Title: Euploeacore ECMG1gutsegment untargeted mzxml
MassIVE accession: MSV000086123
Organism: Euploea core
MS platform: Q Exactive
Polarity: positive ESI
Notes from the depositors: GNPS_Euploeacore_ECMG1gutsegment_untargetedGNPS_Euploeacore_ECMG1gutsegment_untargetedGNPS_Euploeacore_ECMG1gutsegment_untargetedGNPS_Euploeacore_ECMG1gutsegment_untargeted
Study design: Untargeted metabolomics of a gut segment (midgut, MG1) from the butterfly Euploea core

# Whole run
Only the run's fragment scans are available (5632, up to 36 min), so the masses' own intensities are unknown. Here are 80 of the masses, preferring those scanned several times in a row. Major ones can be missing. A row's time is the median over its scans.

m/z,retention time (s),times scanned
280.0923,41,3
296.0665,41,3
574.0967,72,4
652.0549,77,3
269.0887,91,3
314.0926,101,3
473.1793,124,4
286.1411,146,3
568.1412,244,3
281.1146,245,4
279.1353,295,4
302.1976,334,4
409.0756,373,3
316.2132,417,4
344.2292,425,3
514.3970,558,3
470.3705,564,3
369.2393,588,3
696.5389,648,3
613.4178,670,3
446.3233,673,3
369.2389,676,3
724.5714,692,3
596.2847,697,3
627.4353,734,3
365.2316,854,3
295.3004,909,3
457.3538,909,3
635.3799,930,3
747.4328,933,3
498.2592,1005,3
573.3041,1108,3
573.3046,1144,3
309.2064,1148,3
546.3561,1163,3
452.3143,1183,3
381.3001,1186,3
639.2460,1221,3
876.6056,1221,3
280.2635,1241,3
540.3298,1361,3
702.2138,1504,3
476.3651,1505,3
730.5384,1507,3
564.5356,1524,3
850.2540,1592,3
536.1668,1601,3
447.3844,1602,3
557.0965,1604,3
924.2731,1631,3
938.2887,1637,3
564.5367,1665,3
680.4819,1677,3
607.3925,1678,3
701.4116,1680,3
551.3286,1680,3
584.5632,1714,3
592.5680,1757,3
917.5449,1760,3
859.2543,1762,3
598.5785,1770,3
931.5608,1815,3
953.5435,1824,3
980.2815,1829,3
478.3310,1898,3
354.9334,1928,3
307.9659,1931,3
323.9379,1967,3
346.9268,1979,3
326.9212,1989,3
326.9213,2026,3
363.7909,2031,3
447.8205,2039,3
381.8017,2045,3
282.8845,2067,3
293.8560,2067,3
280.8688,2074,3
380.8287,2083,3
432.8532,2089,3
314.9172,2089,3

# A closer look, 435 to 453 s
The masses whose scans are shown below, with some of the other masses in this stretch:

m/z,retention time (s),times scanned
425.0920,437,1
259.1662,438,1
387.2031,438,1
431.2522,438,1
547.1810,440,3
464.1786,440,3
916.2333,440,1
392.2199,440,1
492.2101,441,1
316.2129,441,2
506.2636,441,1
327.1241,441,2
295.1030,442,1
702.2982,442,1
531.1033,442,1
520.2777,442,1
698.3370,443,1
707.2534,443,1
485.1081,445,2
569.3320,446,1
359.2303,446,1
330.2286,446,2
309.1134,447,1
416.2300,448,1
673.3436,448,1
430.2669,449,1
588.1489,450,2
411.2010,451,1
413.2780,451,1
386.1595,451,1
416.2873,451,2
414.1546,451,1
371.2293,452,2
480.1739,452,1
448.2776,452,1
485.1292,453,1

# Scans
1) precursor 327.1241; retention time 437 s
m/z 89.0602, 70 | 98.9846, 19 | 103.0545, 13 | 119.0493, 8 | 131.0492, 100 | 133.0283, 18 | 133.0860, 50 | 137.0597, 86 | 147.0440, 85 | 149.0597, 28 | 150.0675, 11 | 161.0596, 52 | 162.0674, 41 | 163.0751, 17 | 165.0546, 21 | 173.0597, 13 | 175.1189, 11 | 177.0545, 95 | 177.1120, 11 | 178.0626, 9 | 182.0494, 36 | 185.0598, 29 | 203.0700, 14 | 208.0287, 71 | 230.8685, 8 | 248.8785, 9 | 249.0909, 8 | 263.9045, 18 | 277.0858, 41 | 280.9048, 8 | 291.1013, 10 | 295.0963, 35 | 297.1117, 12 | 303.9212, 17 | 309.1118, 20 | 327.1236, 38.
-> Composition C19H19O5+; not identified further. Confidence 0.92.
Peaks: 327.1236 C19H19O5+ precursor; 309.1118 C19H17O4+; 297.1117 C18H17O4+; 295.0963 C18H15O4+; 291.1013 C19H15O3+; 277.0858 C18H13O3+; 249.0909 C17H13O2+; 203.0700 C12H11O3+; 185.0598 C12H9O2+; 177.0545 C10H9O3+; 173.0597 C11H9O2+; 165.0546 C9H9O3+; 163.0751 C10H11O2+; 162.0674 C10H10O2+•; 161.0596 C10H9O2+; 150.0675 C9H10O2+•; 149.0597 C9H9O2+; 147.0440 C9H7O2+; 137.0597 C8H9O2+; 133.0283 C8H5O2+; 131.0492 C9H7O+; 119.0493 C8H7O+; 103.0545 C8H7+

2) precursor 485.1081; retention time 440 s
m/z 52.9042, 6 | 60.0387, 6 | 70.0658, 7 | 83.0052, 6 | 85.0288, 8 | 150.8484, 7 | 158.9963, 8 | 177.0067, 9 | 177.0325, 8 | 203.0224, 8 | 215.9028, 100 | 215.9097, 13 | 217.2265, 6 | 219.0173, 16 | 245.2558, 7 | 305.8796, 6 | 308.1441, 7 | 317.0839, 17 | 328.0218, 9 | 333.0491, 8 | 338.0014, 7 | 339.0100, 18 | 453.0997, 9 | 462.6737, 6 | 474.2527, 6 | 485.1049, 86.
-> By mass alone: 85.0288 C4H5O2+, 70.0658 C4H8N+.

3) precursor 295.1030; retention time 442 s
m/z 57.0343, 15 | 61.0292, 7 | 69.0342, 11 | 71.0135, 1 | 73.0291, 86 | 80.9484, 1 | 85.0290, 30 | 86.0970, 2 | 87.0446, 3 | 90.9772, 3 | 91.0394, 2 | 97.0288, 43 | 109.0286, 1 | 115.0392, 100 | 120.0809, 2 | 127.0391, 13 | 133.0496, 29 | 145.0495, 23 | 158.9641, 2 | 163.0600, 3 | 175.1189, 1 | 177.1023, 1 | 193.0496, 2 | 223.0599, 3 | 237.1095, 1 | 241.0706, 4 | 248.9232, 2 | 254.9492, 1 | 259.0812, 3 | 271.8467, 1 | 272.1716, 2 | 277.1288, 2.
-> Composition C11H19O9+; not identified further. Confidence 1.00.
Peaks: 145.0495 C6H9O4+; 133.0496 C5H9O4+; 127.0391 C6H7O3+; 115.0392 C5H7O3+; 97.0288 C5H5O2+; 85.0290 C4H5O2+; 73.0291 C3H5O2+; 69.0342 C4H5O+; 61.0292 C2H5O2+; 57.0343 C3H5O+

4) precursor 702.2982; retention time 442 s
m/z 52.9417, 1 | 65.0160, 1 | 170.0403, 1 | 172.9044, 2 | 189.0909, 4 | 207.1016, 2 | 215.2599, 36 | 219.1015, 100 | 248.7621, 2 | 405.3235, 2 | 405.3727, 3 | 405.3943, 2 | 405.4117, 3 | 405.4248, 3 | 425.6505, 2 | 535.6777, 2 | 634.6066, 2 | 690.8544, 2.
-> [M+NH4]+ of C32H44O16; a weak lead is Clemastanin B, COc1cc(CC2COC(c3ccc(OC4OC(CO)C(O)C(O)C4O)c(OC)c3)C2CO)ccc1OC1OC(CO)C(O)C(O)C1O or something close to it. Confidence 0.52. Class: Lignan glycosides.
Peaks: 219.1015 C13H15O3+

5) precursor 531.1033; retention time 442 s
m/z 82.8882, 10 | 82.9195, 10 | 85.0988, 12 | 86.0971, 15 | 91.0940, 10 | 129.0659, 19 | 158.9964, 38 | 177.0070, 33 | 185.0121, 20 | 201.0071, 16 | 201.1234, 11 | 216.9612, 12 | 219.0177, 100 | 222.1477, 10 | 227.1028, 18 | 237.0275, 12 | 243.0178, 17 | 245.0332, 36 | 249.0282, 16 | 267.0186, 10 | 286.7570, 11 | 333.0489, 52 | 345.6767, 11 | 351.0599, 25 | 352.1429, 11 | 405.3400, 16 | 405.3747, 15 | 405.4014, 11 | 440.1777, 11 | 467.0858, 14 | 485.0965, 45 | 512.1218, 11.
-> Precursor loses CH2O2 to 485.0965, CH2O2 + H2O to 467.0858. By mass alone: 129.0659 C5H9N2O2+, 86.0971 C5H12N+.

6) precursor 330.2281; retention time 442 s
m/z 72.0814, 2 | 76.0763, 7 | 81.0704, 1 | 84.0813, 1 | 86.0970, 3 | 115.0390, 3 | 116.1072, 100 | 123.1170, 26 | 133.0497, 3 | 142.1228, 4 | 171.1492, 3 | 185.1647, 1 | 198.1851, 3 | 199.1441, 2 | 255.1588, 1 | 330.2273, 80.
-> Likely formula C17H31NO5 ([M+H]+, ion C17H32NO5+). Confidence 0.97. Class: Fatty Acyls.
Chance of each structure for C17H31NO5 [M+H]+: COCCN1C(C)(C)CC(OC(=O)CCCC(=O)O)CC1(C)C (in silico): 9%; COCCN1C(C)(C)CC(OC(=O)CCC(=O)OC)CC1(C)C (in silico): 6%; none of these: 85%
Peaks: 330.2273 C17H32NO5+ precursor; 123.1170 C9H15+; 116.1072 C6H14NO+; 76.0763 C3H10NO+

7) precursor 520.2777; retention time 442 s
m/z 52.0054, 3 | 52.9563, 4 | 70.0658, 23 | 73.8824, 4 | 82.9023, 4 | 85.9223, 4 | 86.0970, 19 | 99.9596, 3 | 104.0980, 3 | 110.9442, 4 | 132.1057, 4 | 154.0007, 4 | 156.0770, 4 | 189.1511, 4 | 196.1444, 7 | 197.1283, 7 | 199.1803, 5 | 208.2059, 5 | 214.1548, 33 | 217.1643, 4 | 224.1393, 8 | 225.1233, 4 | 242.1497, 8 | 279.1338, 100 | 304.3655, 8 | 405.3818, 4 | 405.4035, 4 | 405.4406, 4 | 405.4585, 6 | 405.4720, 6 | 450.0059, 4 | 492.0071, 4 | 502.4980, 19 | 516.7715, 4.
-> Composition C25H38N5O7+; not identified further. Confidence 0.90.
Chance of each structure for C25H37N5O7 [M+H]+: CCC(C)C(NC(=O)C(C)NC(=O)CN)C(=O)N1CCCC1C(=O)NC(Cc1ccc(O)cc1)C(=O)O (in silico): 5%; CCC(C)C(N)C(=O)NC(CCC(N)=O)C(=O)N1CCCC1C(=O)NC(Cc1ccc(O)cc1)C(=O)O (in silico): 3%; CC(C)CC(N)C(=O)NC(CCC(N)=O)C(=O)N1CCCC1C(=O)NC(Cc1ccc(O)cc1)C(=O)O (in silico): 3%; none of these: 89%
Peaks: 279.1338 C14H19N2O4+; 242.1497 C11H20N3O3+; 224.1393 C11H18N3O2+; 214.1548 C10H20N3O2+; 208.2059 C14H26N+; 199.1803 C11H23N2O+; 197.1283 C10H17N2O2+; 196.1444 C10H18N3O+; 86.0970 C5H12N+; 70.0658 C4H8N+

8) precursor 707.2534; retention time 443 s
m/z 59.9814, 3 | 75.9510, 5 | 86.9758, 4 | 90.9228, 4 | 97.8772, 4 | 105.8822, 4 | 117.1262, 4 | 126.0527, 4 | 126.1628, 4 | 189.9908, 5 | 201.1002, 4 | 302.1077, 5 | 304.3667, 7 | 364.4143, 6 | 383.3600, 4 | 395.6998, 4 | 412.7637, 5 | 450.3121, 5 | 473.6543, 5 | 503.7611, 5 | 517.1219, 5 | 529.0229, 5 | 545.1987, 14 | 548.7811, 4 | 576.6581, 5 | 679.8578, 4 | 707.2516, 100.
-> Elutes with scan 4, and the two masses fit one molecule, C32H44O16, as [M+NH4]+ there and [M+Na]+ here. That would make the ion C32H44NaO16+.

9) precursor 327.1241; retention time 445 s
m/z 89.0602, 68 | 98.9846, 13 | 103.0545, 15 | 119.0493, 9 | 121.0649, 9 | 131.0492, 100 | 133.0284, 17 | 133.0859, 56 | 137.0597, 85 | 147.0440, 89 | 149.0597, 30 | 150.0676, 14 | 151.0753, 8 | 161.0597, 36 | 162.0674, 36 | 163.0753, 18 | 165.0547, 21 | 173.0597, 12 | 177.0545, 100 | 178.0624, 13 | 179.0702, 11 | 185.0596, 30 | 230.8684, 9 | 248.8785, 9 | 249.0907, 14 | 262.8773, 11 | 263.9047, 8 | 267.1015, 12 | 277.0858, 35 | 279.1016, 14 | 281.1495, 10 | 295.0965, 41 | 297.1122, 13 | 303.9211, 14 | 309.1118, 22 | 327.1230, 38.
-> Composition C19H19O5+; not identified further. Confidence 0.92.
Peaks: 327.1230 C19H19O5+ precursor; 309.1118 C19H17O4+; 297.1122 C18H17O4+; 295.0965 C18H15O4+; 279.1016 C18H15O3+; 277.0858 C18H13O3+; 267.1015 C17H15O3+; 249.0907 C17H13O2+; 185.0596 C12H9O2+; 179.0702 C10H11O3+; 178.0624 C10H10O3+•; 177.0545 C10H9O3+; 173.0597 C11H9O2+; 165.0547 C9H9O3+; 163.0753 C10H11O2+; 162.0674 C10H10O2+•; 161.0597 C10H9O2+; 151.0753 C9H11O2+; 150.0676 C9H10O2+•; 149.0597 C9H9O2+; 147.0440 C9H7O2+; 137.0597 C8H9O2+; 133.0284 C8H5O2+; 131.0492 C9H7O+; 121.0649 C8H9O+; 119.0493 C8H7O+; 103.0545 C8H7+

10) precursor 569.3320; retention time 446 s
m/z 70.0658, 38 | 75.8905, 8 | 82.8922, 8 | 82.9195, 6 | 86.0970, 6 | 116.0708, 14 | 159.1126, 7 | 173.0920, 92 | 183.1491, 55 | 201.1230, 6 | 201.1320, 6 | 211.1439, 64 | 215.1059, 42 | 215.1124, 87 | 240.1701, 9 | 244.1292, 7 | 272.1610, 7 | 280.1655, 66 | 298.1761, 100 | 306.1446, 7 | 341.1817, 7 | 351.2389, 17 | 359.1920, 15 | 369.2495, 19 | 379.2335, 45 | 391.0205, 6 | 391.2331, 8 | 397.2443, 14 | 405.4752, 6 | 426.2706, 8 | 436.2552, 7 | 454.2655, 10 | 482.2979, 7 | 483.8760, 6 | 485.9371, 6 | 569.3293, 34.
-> By mass alone: 173.0920 C7H13N2O3+, 116.0708 C5H10NO2+, 86.0970 C5H12N+, 70.0658 C4H8N+.

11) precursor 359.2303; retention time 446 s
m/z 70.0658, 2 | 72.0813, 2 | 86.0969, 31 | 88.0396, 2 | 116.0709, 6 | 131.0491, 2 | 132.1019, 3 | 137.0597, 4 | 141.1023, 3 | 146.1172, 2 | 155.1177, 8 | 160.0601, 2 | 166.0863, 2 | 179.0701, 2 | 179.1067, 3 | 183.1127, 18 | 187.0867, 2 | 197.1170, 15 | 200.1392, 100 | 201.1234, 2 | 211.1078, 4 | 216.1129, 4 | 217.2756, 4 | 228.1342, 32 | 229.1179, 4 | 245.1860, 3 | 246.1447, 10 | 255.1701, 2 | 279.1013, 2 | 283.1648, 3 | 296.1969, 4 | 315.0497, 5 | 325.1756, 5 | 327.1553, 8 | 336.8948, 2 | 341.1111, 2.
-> [M+H]+ of C16H30N4O5; a weak lead is Asn-Leu-Ile, CCC(C)C(NC(=O)C(CC(C)C)NC(=O)C(N)CC(N)=O)C(=O)O or something close to it. Confidence 0.52. Class: Polypeptides.
Peaks: 246.1447 C10H20N3O4+; 229.1179 C10H17N2O4+; 228.1342 C10H18N3O3+; 200.1392 C9H18N3O2+; 197.1170 C11H17O3+; 183.1127 C9H15N2O2+; 155.1177 C8H15N2O+; 116.0709 C5H10NO2+; 86.0969 C5H12N+

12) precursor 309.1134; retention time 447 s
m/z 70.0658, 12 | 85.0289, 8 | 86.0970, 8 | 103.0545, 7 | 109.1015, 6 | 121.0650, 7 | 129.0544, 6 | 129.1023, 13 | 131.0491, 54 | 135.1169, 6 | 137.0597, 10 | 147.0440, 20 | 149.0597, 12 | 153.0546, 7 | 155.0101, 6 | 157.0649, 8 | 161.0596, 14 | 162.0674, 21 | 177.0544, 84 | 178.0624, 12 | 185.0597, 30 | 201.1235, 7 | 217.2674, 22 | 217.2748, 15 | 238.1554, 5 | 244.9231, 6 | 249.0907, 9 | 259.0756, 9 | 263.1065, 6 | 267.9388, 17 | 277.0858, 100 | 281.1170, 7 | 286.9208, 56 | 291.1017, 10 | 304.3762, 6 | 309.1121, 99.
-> By mass alone: 121.0650 C8H9O+, 109.1015 C8H13+, 103.0545 C8H7+, 86.0970 C5H12N+, 85.0289 C4H5O2+, 70.0658 C4H8N+.

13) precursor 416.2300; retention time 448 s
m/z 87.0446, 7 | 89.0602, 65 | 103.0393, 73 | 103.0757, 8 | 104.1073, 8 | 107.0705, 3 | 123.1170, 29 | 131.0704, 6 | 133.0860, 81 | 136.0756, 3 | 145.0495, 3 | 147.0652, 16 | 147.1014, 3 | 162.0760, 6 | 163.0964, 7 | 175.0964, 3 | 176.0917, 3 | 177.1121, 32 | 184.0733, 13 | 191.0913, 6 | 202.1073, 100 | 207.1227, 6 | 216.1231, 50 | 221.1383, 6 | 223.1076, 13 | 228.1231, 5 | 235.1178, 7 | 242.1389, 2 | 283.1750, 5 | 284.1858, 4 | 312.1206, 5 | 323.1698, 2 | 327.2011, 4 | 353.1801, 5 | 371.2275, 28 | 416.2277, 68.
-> By mass alone: 131.0704 C6H11O3+, 123.1170 C9H15+, 104.1073 C5H14NO+, 103.0757 C5H11O2+, 103.0393 C4H7O3+, 89.0602 C4H9O2+, 87.0446 C4H7O2+. Ranked ion formulas (unconfirmed): C20H34NO8+ 0.15.

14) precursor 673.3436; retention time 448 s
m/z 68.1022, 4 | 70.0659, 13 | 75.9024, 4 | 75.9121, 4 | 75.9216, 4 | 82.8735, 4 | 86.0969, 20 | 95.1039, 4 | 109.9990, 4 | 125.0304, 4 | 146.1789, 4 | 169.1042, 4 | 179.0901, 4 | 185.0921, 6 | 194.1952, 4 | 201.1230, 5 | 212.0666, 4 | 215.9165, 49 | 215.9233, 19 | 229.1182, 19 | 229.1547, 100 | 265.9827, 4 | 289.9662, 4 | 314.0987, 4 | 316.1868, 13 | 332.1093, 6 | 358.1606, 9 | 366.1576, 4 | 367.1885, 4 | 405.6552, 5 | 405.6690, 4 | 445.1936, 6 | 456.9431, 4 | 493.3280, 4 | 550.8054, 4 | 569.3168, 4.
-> By mass alone: 86.0969 C5H12N+, 70.0659 C4H8N+.

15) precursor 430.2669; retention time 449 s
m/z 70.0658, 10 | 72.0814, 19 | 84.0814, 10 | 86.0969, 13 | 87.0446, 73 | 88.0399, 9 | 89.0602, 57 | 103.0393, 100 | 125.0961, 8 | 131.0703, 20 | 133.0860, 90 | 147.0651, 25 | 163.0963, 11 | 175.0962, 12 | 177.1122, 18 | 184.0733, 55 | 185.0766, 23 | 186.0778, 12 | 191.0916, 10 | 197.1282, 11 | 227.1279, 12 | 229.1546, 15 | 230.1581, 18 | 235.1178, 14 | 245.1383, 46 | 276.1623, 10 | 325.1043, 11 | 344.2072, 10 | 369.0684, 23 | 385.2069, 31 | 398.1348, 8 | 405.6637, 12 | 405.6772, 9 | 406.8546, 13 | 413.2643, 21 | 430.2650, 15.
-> By mass alone: 133.0860 C6H13O3+, 103.0393 C4H7O3+, 89.0602 C4H9O2+, 88.0399 C3H6NO2+, 87.0446 C4H7O2+, 86.0969 C5H12N+, 84.0814 C5H10N+, 72.0814 C4H10N+, 70.0658 C4H8N+.

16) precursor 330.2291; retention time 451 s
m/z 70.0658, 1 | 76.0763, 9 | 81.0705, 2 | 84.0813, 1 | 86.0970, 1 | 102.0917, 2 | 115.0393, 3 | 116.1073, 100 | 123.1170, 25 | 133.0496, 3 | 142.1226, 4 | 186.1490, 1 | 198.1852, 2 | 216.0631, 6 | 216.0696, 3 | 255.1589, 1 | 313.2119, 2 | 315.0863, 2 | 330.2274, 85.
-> Likely formula C17H31NO5 ([M+H]+, ion C17H32NO5+). Confidence 0.96. Class: Fatty Acyls.
Chance of each structure for C17H31NO5 [M+H]+: COCCN1C(C)(C)CC(OC(=O)CCCC(=O)O)CC1(C)C (in silico): 9%; COCCN1C(C)(C)CC(OC(=O)CCC(=O)OC)CC1(C)C (in silico): 6%; none of these: 85%
Peaks: 330.2274 C17H32NO5+ precursor; 123.1170 C9H15+; 116.1073 C6H14NO+; 76.0763 C3H10NO+

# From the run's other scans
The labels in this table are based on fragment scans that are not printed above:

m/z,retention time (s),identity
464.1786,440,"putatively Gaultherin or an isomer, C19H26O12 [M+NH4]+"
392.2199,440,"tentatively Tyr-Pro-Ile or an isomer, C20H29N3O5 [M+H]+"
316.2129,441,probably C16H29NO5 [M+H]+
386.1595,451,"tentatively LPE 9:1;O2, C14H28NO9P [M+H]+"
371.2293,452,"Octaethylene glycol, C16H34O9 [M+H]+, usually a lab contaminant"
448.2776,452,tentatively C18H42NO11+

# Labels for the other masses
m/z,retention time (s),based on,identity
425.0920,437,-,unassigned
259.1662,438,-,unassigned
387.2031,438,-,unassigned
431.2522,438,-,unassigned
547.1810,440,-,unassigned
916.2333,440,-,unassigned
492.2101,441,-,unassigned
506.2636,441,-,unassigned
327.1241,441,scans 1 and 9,C19H19O5+
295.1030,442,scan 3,C11H19O9+
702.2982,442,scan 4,"tentatively Clemastanin B or an isomer, C32H44O16 [M+NH4]+"
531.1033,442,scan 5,unassigned
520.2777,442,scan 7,C25H38N5O7+
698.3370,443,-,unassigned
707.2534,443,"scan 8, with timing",probably [M+Na]+ of the molecule that gives 702.2982 (tentatively Clemastanin B or an isomer)
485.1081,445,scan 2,unassigned
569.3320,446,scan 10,unassigned
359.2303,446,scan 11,"tentatively Asn-Leu-Ile or an isomer, C16H30N4O5 [M+H]+"
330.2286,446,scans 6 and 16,probably C17H31NO5 [M+H]+
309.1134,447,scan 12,unassigned
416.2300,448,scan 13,unassigned
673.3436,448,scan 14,unassigned
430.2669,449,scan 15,unassigned
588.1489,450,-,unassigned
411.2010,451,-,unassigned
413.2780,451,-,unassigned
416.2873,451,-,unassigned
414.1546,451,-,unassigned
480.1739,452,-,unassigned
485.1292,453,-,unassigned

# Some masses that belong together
- At 442 s, 2 masses probably come from one molecule, tentatively Clemastanin B or an isomer (C32H44O16): 702.2982 [M+NH4]+ and 707.2534 [M+Na]+.